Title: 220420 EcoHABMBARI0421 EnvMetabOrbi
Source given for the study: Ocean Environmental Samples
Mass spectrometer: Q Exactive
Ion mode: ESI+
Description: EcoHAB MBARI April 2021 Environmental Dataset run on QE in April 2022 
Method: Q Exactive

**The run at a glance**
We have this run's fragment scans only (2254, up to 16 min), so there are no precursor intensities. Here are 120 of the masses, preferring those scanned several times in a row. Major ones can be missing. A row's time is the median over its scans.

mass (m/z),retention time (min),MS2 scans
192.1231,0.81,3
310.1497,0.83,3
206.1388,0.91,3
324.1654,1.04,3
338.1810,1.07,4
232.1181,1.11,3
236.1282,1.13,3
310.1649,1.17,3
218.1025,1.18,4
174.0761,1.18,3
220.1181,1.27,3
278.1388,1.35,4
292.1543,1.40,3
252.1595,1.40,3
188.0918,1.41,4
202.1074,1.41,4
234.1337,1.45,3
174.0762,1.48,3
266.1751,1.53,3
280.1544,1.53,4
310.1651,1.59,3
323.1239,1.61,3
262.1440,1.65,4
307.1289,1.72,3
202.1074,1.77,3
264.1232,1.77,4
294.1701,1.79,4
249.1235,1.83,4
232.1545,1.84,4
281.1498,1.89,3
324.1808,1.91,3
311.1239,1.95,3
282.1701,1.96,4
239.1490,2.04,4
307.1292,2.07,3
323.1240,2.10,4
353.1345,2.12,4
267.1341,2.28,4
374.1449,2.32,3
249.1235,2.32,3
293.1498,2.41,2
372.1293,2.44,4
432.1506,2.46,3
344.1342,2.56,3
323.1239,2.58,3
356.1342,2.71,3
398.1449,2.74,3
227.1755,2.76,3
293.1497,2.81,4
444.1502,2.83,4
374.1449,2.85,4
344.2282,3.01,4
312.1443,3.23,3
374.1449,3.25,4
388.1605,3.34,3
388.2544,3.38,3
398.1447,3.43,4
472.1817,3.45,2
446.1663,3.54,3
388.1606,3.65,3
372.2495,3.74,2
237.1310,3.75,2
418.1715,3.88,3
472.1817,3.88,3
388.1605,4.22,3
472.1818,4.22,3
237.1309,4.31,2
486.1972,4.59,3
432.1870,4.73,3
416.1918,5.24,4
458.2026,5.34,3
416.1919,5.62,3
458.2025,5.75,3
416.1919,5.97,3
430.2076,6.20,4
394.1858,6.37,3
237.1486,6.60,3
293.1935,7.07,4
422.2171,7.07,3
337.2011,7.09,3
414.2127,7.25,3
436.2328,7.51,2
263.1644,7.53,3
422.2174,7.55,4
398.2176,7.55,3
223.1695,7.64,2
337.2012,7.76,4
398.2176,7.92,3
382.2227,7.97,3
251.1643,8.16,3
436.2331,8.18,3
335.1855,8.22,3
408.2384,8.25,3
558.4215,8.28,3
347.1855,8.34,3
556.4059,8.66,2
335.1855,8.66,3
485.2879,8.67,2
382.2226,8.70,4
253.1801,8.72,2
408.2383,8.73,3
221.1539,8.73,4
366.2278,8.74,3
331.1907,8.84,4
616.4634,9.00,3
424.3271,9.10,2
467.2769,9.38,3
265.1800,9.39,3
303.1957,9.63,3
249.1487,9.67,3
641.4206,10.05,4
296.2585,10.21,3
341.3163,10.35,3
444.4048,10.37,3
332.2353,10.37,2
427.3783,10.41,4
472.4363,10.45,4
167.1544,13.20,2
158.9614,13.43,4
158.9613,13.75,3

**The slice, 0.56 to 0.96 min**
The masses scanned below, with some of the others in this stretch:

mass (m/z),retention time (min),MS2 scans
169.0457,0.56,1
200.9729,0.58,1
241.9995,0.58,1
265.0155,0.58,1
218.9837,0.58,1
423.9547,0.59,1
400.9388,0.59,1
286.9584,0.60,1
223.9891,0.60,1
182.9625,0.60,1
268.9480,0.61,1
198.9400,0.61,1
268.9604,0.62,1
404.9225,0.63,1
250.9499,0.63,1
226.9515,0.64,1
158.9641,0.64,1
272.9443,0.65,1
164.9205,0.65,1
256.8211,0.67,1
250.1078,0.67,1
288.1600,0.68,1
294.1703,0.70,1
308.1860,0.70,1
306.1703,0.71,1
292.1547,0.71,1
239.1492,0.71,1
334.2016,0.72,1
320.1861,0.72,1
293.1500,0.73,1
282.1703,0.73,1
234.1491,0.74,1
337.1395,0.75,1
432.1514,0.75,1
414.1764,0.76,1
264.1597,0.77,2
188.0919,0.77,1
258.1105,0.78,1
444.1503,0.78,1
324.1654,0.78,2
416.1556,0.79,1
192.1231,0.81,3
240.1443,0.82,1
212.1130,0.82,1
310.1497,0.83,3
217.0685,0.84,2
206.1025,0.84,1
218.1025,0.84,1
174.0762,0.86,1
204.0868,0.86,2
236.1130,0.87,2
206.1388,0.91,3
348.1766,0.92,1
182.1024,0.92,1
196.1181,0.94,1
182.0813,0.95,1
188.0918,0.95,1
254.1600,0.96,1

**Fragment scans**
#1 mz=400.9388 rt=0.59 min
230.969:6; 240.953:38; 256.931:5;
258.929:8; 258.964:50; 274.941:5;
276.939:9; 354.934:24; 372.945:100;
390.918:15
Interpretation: Likely inorganic or metal-containing ion.

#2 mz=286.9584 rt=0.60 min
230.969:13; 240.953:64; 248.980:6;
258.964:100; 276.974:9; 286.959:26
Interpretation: Likely inorganic or metal-containing ion.

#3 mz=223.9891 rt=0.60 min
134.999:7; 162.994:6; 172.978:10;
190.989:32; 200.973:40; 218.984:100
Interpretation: Likely metal adduct ion.

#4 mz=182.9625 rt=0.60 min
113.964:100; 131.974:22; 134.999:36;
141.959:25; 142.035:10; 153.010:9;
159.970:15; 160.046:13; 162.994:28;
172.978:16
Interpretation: Likely inorganic or metal-containing ion. This scan alone may not settle the call.

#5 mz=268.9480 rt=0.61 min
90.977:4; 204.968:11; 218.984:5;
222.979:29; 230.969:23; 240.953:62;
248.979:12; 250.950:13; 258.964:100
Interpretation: Likely inorganic or metal-containing ion.

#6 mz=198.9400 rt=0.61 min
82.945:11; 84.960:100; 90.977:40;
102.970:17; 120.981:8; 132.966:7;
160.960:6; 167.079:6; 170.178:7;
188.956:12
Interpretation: Likely inorganic or metal-containing ion.

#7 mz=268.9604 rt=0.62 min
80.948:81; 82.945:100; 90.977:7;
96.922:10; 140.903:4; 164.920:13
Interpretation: Likely inorganic or metal-containing ion.

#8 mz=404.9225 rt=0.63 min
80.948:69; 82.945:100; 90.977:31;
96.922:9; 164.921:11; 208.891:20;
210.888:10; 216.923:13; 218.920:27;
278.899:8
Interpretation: Likely inorganic or metal-containing ion.

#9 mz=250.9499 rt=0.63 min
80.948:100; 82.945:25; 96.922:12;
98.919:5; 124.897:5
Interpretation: Likely inorganic or metal-containing ion.

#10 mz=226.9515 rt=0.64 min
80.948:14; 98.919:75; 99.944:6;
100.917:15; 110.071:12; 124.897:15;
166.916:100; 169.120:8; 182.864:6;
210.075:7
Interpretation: Likely salt cluster ion.

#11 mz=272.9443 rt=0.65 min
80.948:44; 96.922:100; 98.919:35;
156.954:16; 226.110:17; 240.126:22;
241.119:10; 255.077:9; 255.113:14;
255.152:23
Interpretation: Likely inorganic or metal-containing ion. This scan alone may not settle the call.

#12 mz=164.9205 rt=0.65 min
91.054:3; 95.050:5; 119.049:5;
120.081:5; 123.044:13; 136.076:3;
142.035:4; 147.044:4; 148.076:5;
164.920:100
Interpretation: Unassigned.

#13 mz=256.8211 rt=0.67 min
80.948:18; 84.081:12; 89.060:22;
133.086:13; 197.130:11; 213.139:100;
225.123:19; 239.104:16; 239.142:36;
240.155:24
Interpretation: Likely inorganic or metal-containing ion. This scan alone may not settle the call.

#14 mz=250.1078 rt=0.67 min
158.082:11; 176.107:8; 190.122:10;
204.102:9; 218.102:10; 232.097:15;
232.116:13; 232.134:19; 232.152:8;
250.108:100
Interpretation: Tentative composition C13H16NO4+.
Assigned peaks:
250.108 precursor
232.097 C13H14NO3+ loss of H2O
204.102 C12H14NO2+ loss of CH2O2
176.107 C11H14NO+ loss of C2H2O3
158.082 C7H12NO3+ loss of C6H4O

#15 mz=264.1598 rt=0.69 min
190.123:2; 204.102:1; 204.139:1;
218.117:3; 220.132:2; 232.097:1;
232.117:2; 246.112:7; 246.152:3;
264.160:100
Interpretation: Tentative composition C15H22NO3+.

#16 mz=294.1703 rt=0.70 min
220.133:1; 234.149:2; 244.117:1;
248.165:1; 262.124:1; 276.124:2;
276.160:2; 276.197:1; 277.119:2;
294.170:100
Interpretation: Tentative composition C16H24NO4+.
Assigned peaks:
294.170 precursor
276.160 C16H22NO3+ loss of H2O
248.165 C15H22NO2+ loss of CH2O2
234.149 C14H20NO2+ loss of C2H4O2
220.133 C13H18NO2+ loss of C3H6O2

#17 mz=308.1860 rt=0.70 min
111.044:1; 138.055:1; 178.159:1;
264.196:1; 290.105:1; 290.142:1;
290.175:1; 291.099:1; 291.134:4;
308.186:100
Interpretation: Tentative composition C17H26NO4+.
Assigned peaks:
308.186 precursor
290.175 C17H24NO3+ loss of H2O
264.196 C16H26NO2+ loss of CO2
178.159 C12H20N+
138.055 C7H8NO2+
111.044 C6H7O2+

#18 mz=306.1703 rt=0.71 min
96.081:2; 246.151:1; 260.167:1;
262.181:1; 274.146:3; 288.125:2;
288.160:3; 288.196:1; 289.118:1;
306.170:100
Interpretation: Composition C17H24NO4+; not identified further. This scan alone may not settle the call.

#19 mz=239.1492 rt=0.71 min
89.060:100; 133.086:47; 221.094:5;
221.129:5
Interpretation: [M+H]+ of C10H22O6, probably pentaethylene glycol, OCCOCCOCCOCCOCCO.
Structure candidates for C10H22O6 [M+H]+, most likely first:
pentaethylene glycol, OCCOCCOCCOCCOCCO, p=83%
other, p=17%
Assigned peaks:
133.086 C6H13O3+ (*CCOCCOCCO)
89.060 C4H9O2+ (*CCOCCO)

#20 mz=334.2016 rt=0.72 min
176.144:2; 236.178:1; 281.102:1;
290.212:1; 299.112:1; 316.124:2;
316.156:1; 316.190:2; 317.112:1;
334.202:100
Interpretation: Tentative composition C19H28NO4+.

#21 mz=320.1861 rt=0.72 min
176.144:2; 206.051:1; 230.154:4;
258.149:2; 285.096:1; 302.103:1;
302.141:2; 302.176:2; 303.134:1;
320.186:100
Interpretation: Tentative composition C18H26NO4+.
Assigned peaks:
320.186 precursor
302.176 C18H24NO3+ loss of H2O
258.149 C16H20NO2+ loss of C2H6O2
230.154 C15H20NO+ loss of C3H6O3
176.144 C12H18N+

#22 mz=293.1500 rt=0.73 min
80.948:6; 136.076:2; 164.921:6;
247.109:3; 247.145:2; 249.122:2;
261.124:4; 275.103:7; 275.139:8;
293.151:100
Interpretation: Composition C15H21N2O4+; not identified further. This scan alone may not settle the call.
Assigned peaks:
293.151 precursor
275.139 C15H19N2O3+ loss of H2O
261.124 C14H17N2O3+ loss of CH4O
247.145 C14H19N2O2+ loss of CH2O2
247.109 C13H15N2O3+ loss of C2H6O
136.076 C8H10NO+

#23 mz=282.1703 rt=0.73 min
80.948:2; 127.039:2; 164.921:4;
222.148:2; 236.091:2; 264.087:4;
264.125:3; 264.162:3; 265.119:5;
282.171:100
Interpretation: Tentative composition C15H24NO4+.

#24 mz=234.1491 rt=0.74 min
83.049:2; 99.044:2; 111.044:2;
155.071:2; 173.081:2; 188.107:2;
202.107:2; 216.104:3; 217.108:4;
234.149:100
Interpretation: Tentative composition C14H20NO2+.
Assigned peaks:
234.149 precursor
188.107 C12H14NO+ loss of C2H6O
111.044 C6H7O2+
99.044 C5H7O2+
83.049 C5H7O+

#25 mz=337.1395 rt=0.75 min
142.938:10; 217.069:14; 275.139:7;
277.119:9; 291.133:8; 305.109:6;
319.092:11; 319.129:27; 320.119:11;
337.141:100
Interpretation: Ion C16H21N2O6+, likely [M+H]+ of C16H20N2O6; structure open.
Assigned peaks:
337.141 precursor
319.129 C16H19N2O5+ loss of H2O
291.133 C15H19N2O4+ loss of CH2O2
277.119 C14H17N2O4+ loss of C2H4O2
275.139 C15H19N2O3+ loss of CH2O3

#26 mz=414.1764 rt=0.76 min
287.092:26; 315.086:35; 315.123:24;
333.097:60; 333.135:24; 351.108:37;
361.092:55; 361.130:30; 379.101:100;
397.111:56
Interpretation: Ion C19H28NO9+, likely [M+NH4]+ of C19H24O9; structure open.
Assigned peaks:
351.108 C17H19O8+
333.097 C17H17O7+
315.123 C18H19O5+
315.086 C17H15O6+
287.092 C16H15O5+

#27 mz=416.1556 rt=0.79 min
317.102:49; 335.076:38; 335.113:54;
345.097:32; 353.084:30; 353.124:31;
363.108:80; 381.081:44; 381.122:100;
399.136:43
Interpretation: Ion C18H26NO10+, likely [M+NH4]+ of C18H22O10; structure open.
Assigned peaks:
363.108 C18H19O8+ loss of 2 H2O + NH3
353.124 C17H21O8+ loss of CH5NO2
345.097 C18H17O7+
335.113 C17H19O7+
335.076 C16H15O8+
317.102 C17H17O6+

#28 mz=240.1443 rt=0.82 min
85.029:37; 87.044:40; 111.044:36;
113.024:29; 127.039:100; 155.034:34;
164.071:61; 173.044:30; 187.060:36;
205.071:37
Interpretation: Tentative composition C9H22NO6+. This spectrum alone may not be enough to confirm it.
Assigned peaks:
127.039 C6H7O3+
113.024 C5H5O3+
111.044 C6H7O2+
87.044 C4H7O2+
85.029 C4H5O2+

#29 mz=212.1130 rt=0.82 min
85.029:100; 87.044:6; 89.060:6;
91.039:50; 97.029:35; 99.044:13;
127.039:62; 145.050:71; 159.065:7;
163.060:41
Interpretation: Tentatively Methyl beta-galactoside, COC1OC(CO)C(O)C(O)C1O or a related isomer (C7H14O6, [M+NH4]+). Likely class: Organooxygen compounds.
Assigned peaks:
163.060 C6H11O5+
159.065 C7H11O4+ loss of 2 H2O + NH3
145.050 C6H9O4+
127.039 C6H7O3+
99.044 C5H7O2+
97.029 C5H5O2+
91.039 C3H7O3+
89.060 C4H9O2+
87.044 C4H7O2+
85.029 C4H5O2+

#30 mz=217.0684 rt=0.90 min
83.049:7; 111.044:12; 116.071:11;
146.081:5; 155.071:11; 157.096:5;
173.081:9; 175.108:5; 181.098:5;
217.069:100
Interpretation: Comes out with scan 29, and together they fit one molecule, C7H14O6, as [M+NH4]+ there and [M+Na]+ here. The ion is then C7H14NaO6+.

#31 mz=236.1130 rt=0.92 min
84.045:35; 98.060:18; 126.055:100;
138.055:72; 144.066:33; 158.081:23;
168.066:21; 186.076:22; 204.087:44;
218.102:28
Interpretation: [M+H]+ of C9H17NO6; probably Methyl 2-acetamido-2-deoxy-glucopyranoside, COC1OC(CO)C(O)C(O)C1NC(C)=O or a near isomer.
Assigned peaks:
218.102 C9H16NO5+ loss of H2O
204.087 C8H14NO5+ loss of CH4O
186.076 C8H12NO4+
168.066 C8H10NO3+
158.081 C7H12NO3+ loss of C2H6O3
144.066 C6H10NO3+ loss of C3H8O3
138.055 C7H8NO2+
126.055 C6H8NO2+
98.060 C5H8NO+
84.045 C4H6NO+

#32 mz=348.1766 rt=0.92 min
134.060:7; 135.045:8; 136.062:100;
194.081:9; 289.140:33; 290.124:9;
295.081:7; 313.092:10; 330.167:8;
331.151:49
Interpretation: Neutral losses: NH3 to 331.151. Fragments with one fitting formula: 136.062 C5H6N5+. Commonly read as 136.062 (protonated adenine), though other structures fit.

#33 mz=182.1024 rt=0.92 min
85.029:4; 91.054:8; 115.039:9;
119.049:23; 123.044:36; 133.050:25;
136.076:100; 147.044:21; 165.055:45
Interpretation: Ion C6H16NO5+, likely [M+NH4]+ of C6H12O5; structure open. Some main peaks are unassigned, so the spectrum may be mixed.

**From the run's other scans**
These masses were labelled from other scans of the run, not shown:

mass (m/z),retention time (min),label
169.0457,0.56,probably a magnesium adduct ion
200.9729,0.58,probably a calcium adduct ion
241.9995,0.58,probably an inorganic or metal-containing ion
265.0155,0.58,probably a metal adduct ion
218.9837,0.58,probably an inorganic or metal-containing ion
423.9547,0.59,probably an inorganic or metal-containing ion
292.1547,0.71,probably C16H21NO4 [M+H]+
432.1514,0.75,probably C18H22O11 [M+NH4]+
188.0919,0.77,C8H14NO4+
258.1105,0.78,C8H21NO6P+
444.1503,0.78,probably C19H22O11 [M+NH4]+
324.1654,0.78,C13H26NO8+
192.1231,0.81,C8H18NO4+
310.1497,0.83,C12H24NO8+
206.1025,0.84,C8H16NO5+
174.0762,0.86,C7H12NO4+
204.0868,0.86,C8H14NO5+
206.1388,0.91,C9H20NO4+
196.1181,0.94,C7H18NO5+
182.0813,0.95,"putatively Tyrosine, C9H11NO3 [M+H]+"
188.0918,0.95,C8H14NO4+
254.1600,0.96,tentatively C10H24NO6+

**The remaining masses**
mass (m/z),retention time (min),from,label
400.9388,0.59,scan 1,probably an inorganic or metal-containing ion
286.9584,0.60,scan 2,probably an inorganic or metal-containing ion
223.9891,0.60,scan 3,probably a metal adduct ion
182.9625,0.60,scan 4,probably an inorganic or metal-containing ion
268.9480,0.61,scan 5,probably an inorganic or metal-containing ion
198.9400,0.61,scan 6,probably an inorganic or metal-containing ion
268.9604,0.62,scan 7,probably an inorganic or metal-containing ion
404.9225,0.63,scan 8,probably an inorganic or metal-containing ion
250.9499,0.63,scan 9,probably an inorganic or metal-containing ion
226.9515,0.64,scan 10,probably a salt cluster ion
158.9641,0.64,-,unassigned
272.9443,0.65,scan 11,probably an inorganic or metal-containing ion
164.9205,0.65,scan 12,unassigned
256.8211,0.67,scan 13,probably an inorganic or metal-containing ion
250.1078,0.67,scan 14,tentatively C13H16NO4+
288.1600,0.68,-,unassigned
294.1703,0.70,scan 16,tentatively C16H24NO4+
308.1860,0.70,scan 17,tentatively C17H26NO4+
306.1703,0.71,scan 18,probably C17H24NO4+
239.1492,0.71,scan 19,"likely pentaethylene glycol, C10H22O6 [M+H]+, usually a lab contaminant"
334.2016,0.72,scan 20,tentatively C19H28NO4+
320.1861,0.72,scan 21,tentatively C18H26NO4+
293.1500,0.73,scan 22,probably C15H21N2O4+
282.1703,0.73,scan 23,tentatively C15H24NO4+
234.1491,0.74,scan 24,tentatively C14H20NO2+
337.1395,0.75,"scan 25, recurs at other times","probably C16H20N2O6 [M+H]+ (perhaps background, or a peak's tail)"
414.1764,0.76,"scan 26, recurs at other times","probably C19H24O9 [M+NH4]+ (perhaps background, or a peak's tail)"
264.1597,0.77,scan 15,tentatively C15H22NO3+
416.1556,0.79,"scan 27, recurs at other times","probably C18H22O10 [M+NH4]+ (perhaps background, or a peak's tail)"
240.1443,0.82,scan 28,tentatively C9H22NO6+
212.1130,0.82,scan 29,"tentatively Methyl beta-galactoside or an isomer, C7H14O6 [M+NH4]+"
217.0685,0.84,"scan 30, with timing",probably [M+Na]+ of the molecule that gives 212.1130 (tentatively Methyl beta-galactoside or an isomer)
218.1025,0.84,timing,probably [M+H-H2O]+ of the molecule that gives 236.1130 (likely Methyl 2-acetamido-2-deoxy-glucopyranoside or an isomer)
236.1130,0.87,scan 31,"likely Methyl 2-acetamido-2-deoxy-glucopyranoside or an isomer, C9H17NO6 [M+H]+"
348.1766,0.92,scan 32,unassigned
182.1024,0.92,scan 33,probably C6H12O5 [M+NH4]+ (the spectrum may be mixed)

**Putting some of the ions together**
- At 0.82 min, 2 masses probably come from one molecule, tentatively Methyl beta-galactoside or an isomer (C7H14O6): 212.1130 [M+NH4]+ and 217.0685 [M+Na]+.
- At 0.87 min, 2 masses probably come from one molecule, likely Methyl 2-acetamido-2-deoxy-glucopyranoside or an isomer (C9H17NO6): 236.1130 [M+H]+ and 218.1025 [M+H-H2O]+.